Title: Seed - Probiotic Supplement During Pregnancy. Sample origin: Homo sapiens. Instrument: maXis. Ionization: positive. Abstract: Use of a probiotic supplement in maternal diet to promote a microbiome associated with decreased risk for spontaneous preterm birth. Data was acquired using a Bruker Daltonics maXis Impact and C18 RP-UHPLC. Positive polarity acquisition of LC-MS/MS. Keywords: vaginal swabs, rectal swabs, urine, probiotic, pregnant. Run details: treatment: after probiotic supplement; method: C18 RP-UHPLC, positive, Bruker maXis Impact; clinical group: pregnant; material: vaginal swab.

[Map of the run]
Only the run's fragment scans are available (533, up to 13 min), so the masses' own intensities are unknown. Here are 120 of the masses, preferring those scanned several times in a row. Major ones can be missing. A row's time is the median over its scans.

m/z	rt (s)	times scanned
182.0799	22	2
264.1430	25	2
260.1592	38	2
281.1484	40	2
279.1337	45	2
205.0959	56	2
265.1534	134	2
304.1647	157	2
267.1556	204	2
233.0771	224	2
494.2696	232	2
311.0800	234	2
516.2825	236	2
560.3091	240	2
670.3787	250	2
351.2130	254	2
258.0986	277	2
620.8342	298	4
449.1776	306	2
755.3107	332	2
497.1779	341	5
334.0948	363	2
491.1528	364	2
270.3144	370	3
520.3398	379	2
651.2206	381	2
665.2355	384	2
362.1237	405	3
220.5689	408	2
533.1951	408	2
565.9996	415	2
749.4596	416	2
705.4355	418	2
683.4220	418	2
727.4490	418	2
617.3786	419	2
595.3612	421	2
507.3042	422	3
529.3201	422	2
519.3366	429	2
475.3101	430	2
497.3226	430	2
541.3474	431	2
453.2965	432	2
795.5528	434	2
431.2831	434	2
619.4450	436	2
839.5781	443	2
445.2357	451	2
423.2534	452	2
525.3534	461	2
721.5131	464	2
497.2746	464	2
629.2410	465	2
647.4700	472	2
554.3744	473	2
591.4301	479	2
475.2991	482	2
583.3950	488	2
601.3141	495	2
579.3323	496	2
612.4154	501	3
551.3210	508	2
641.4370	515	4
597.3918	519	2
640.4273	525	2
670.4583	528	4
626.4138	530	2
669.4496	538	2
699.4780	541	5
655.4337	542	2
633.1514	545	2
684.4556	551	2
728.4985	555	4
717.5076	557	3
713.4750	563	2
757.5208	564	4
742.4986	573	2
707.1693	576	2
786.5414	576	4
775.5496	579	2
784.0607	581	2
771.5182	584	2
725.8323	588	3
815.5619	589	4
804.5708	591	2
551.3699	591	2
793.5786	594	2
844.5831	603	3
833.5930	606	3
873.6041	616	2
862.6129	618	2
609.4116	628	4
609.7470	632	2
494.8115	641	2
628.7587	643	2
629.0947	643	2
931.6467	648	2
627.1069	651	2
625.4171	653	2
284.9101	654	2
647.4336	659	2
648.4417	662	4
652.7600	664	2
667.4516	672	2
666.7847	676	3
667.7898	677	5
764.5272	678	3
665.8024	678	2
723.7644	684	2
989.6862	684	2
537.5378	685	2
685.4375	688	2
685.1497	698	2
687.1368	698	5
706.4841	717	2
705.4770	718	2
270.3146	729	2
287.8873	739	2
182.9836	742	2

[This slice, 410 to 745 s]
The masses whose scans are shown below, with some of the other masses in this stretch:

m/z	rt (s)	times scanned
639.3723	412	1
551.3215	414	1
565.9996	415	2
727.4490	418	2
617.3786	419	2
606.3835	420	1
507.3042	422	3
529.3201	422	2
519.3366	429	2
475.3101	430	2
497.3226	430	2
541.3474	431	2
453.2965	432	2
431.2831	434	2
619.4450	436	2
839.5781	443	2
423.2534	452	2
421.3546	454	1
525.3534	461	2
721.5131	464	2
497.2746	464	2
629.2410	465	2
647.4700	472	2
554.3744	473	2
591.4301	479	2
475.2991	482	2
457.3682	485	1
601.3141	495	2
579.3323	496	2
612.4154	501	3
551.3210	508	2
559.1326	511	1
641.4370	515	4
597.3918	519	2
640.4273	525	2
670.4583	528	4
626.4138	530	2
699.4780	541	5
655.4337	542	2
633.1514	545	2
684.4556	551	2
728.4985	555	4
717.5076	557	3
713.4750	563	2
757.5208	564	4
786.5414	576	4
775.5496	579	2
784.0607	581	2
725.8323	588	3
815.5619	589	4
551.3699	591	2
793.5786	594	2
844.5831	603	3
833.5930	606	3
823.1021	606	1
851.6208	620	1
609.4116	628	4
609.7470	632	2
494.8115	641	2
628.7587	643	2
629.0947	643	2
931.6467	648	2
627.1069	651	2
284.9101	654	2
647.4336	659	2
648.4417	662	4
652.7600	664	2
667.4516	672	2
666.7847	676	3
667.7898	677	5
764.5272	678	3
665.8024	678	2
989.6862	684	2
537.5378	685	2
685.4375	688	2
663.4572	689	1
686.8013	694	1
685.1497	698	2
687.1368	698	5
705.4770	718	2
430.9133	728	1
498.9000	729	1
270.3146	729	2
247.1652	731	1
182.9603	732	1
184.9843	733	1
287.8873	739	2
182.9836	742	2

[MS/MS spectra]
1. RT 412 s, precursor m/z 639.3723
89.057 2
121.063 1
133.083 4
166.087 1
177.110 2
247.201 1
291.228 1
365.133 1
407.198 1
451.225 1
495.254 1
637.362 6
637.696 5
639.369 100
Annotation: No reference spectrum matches. No confident formula. Low-mass fragments fit 89.057 C4H9O2+. Commonly read as 89.057 (polyethylene glycol unit), though other structures fit.

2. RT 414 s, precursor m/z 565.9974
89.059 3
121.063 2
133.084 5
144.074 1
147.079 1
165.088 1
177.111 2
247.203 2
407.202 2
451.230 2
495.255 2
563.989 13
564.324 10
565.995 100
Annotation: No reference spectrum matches. No confident formula. Low-mass fragments fit 89.059 C4H9O2+. Commonly read as 89.059 (polyethylene glycol unit), though other structures fit.

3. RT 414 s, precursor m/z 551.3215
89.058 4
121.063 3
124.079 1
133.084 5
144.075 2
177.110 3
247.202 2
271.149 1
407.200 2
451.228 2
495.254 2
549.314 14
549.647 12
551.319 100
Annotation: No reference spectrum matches. No confident formula. Neutral losses: C4H8 to 495.254. Low-mass fragments fit 89.058 C4H9O2+. Commonly read as 89.058 (polyethylene glycol unit), though other structures fit.

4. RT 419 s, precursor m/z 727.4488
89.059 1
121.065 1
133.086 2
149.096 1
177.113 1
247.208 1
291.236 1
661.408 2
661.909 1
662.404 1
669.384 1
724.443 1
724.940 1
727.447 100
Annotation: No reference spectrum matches. No confident formula. Low-mass fragments fit 89.059 C4H9O2+. Commonly read as 89.059 (polyethylene glycol unit), though other structures fit.

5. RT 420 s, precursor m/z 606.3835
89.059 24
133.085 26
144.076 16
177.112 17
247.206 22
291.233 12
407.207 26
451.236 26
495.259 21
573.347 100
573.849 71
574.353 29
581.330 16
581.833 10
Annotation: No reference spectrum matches. No confident formula. Low-mass fragments fit 89.059 C4H9O2+. Commonly read as 89.059 (polyethylene glycol unit), though other structures fit.

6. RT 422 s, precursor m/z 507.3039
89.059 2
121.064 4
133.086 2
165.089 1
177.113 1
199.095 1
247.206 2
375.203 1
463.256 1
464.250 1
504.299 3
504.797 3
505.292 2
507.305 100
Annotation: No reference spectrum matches. No confident formula. Low-mass fragments fit 89.059 C4H9O2+. Commonly read as 89.059 (polyethylene glycol unit), though other structures fit.

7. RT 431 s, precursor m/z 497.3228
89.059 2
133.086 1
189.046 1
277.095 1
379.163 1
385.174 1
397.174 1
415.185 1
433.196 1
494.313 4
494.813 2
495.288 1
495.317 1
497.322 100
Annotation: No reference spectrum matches. No confident formula. Low-mass fragments fit 89.059 C4H9O2+. Commonly read as 89.059 (polyethylene glycol unit), though other structures fit.

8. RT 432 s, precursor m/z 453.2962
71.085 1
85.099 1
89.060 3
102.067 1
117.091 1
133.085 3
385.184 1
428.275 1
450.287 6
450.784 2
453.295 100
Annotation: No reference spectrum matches. No confident formula. Low-mass fragments fit 117.091 C6H13O2+, 85.099 C6H13+, 71.085 C5H11+.

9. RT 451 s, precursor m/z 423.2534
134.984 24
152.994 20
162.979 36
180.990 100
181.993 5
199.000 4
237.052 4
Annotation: Tentatively dibutyl 2-dibutoxyphosphorylbutanedioate, CCCCOC(=O)CC(C(=O)OCCCC)P(=O)(OCCCC)OCCCC (C20H39O7P, [M+H]+). This scan alone may not settle the call.
Ranked candidates for C20H39O7P [M+H]+:
dibutyl 2-dibutoxyphosphorylbutanedioate, CCCCOC(=O)CC(C(=O)OCCCC)P(=O)(OCCCC)OCCCC (51%)
other (49%)
Peak assignments:
m/z 134.984 C3H4O4P+
m/z 152.994 C3H6O5P+
m/z 162.979 C4H4O5P+
m/z 180.990 C4H6O6P+

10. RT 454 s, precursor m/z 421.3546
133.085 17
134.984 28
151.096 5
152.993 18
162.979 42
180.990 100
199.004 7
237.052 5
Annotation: Ion formula probably C23H49O6+. Much of the strong signal is not assigned to this ion.

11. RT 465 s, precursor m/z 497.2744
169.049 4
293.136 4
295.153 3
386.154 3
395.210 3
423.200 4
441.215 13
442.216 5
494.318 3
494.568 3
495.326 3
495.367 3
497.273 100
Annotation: C28H43NaO4P+; most likely C28H43O4P as [M+Na]+. No structure assigned. This ion alone may not settle the call.
Peak assignments:
m/z 423.200 C24H33NaO3P+ (C4H10O lost)
m/z 441.215 C24H35NaO4P+ (C4H8 lost)
m/z 497.273 C28H43NaO4P+ precursor

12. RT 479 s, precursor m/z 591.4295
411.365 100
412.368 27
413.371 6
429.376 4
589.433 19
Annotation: Ion formula probably C35H59O7+. This scan alone may not settle the call.

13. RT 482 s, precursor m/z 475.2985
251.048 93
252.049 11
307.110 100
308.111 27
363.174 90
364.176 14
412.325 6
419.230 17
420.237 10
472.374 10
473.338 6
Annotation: The ion is C28H44O4P+. This scan alone may not settle the call.

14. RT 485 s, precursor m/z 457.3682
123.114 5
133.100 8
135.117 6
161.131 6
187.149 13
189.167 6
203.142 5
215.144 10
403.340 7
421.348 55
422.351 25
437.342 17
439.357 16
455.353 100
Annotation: Ion formula probably C30H49O3+. This scan alone may not settle the call.

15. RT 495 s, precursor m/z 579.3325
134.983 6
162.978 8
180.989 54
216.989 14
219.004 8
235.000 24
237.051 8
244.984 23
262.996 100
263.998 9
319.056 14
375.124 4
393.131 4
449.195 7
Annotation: Ion formula probably C28H52O10P+. This scan alone may not settle the call.

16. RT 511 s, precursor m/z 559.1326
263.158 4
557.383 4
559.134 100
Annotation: Likely siloxane background ion. This scan alone may not settle the call.

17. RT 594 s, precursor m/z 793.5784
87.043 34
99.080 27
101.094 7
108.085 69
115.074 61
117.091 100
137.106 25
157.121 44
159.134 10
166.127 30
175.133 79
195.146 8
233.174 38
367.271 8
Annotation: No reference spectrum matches. No confident formula. Low-mass fragments fit 137.106 C8H13N2+, 87.043 C4H7O2+.

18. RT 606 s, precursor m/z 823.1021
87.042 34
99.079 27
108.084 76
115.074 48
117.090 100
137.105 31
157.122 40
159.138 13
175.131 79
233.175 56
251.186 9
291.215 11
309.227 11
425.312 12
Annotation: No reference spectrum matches. No confident formula. Low-mass fragments fit 159.138 C9H19O2+, 87.042 C4H7O2+.

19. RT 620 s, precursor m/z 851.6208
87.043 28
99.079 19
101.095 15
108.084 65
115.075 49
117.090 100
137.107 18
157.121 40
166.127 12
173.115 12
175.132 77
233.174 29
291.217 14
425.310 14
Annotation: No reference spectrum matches. No confident formula. Low-mass fragments fit 137.107 C8H13N2+, 87.043 C4H7O2+.

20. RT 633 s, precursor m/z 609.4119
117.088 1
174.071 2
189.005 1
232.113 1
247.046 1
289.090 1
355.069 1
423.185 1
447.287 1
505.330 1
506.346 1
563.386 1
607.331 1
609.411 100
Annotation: Likely siloxane background ion. This scan alone may not settle the call.

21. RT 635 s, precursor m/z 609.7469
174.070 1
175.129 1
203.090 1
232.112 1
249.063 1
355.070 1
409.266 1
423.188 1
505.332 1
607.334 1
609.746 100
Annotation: Likely siloxane background ion. This scan alone may not settle the call.

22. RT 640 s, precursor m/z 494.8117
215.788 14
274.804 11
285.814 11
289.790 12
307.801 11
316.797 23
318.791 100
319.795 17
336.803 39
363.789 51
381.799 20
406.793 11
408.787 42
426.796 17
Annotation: Likely inorganic or metal-containing ion.

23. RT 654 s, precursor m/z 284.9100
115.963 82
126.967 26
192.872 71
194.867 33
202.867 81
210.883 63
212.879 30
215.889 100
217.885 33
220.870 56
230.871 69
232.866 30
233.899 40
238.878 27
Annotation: Likely inorganic or metal-containing ion.

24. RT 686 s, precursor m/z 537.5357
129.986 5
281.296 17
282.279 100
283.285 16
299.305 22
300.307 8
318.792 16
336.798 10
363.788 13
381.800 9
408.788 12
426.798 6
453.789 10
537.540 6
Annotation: Tentatively N-[2-(hexadecanoylamino)ethyl]hexadecanamide, CCCCCCCCCCCCCCCC(=O)NCCNC(=O)CCCCCCCCCCCCCCC or a related isomer (C34H68N2O2, [M+H]+).
Peak assignments:
m/z 282.279 C18H36NO+
m/z 299.305 C18H39N2O+

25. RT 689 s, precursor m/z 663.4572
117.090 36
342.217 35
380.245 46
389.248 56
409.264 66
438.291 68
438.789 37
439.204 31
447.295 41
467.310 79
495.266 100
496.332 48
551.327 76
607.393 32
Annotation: Ion formula probably C42H64O4P+. This scan alone may not settle the call.

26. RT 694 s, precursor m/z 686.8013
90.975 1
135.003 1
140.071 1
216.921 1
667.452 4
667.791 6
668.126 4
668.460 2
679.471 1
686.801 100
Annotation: Likely inorganic or metal-containing ion. This scan alone may not settle the call.

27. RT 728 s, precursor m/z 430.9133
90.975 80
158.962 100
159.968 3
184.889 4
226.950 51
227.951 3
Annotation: Likely salt cluster ion.

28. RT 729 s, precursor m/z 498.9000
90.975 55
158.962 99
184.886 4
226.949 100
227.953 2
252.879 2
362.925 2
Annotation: Likely salt cluster ion.

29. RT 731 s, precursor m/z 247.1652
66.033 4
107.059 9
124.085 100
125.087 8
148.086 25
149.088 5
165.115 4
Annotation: Ion formula probably C12H19N6+.
Peak assignments:
m/z 107.059 C6H7N2+
m/z 124.085 C6H10N3+
m/z 148.086 C8H10N3+ (C4H9N3 lost)

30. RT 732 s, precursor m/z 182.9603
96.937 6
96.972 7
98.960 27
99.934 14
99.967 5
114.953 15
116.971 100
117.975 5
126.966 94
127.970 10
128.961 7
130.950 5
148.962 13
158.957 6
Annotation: Likely inorganic or metal-containing ion.

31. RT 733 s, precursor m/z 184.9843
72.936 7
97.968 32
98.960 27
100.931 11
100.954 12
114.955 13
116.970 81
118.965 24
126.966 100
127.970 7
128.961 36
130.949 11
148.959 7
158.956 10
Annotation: Likely inorganic or metal-containing ion.

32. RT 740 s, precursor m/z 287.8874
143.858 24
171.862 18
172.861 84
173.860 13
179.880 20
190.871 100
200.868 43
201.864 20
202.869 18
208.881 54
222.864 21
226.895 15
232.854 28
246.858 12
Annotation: Likely inorganic or metal-containing ion.

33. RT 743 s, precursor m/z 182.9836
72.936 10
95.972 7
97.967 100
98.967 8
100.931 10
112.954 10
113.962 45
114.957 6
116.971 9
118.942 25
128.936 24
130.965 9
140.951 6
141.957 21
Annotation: Likely inorganic or metal-containing ion.

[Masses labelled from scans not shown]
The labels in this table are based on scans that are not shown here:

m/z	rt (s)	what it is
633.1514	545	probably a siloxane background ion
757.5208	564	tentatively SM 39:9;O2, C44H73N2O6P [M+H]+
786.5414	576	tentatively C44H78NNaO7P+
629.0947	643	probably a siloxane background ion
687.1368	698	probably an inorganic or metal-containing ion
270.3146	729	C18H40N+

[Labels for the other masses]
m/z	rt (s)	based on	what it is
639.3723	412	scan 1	not assigned
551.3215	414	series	probably an ethoxylated polymer, one of a series with steps of C2H4O
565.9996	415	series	probably an ethoxylated polymer, one of a series with steps of C2H4O
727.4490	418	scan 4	not assigned
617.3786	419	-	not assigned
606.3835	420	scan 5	not assigned
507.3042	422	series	probably an ethoxylated polymer, one of a series with steps of C2H4O
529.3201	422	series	probably an ethoxylated polymer, one of a series with steps of C2H4O
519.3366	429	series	probably an ethoxylated polymer, one of a series with steps of C2H4O
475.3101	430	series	probably an ethoxylated polymer, one of a series with steps of C2H4O
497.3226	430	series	probably an ethoxylated polymer, one of a series with steps of C2H4O
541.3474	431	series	probably an ethoxylated polymer, one of a series with steps of C2H4O
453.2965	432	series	probably an ethoxylated polymer, one of a series with steps of C2H4O
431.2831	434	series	probably an ethoxylated polymer, one of a series with steps of C2H4O
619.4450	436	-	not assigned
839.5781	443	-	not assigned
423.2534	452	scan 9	tentatively dibutyl 2-dibutoxyphosphorylbutanedioate, C20H39O7P [M+H]+, usually a lab contaminant
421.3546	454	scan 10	tentatively C23H49O6+ (the spectrum may be mixed)
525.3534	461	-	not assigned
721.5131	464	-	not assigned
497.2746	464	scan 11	probably C28H43O4P [M+Na]+
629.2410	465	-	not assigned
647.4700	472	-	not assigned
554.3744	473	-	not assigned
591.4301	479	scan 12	tentatively C35H59O7+
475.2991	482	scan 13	probably C28H44O4P+
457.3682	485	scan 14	tentatively C30H49O3+
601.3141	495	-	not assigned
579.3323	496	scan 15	tentatively C28H52O10P+
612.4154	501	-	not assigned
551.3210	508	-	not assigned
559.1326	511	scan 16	probably a siloxane background ion
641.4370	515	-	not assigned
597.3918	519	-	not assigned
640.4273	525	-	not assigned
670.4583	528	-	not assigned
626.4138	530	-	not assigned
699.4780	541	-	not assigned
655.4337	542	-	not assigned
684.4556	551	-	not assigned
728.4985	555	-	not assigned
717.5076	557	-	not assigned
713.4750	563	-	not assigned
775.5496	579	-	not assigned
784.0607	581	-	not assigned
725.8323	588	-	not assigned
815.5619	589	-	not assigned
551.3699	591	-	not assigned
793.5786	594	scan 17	not assigned
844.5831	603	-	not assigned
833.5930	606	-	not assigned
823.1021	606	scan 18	not assigned
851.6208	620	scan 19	not assigned
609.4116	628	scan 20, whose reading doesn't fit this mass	not assigned
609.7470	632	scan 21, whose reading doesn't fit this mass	not assigned
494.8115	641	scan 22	probably an inorganic or metal-containing ion
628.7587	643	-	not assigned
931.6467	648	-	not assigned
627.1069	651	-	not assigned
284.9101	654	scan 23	probably an inorganic or metal-containing ion
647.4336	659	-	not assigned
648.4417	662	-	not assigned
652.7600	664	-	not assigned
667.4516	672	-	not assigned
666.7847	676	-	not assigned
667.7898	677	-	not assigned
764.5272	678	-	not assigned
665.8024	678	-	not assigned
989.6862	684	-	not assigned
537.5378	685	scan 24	tentatively N-[2-(hexadecanoylamino)ethyl]hexadecanamide or an isomer, C34H68N2O2 [M+H]+, usually a lab contaminant
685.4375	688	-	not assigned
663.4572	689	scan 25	tentatively C42H64O4P+
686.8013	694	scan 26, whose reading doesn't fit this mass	not assigned
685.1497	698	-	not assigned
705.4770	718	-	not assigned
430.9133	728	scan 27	probably a salt cluster ion
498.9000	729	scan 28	probably a salt cluster ion
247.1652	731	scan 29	tentatively C12H19N6+
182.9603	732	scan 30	probably an inorganic or metal-containing ion
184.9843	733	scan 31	probably an inorganic or metal-containing ion
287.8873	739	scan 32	probably an inorganic or metal-containing ion
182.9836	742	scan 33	probably an inorganic or metal-containing ion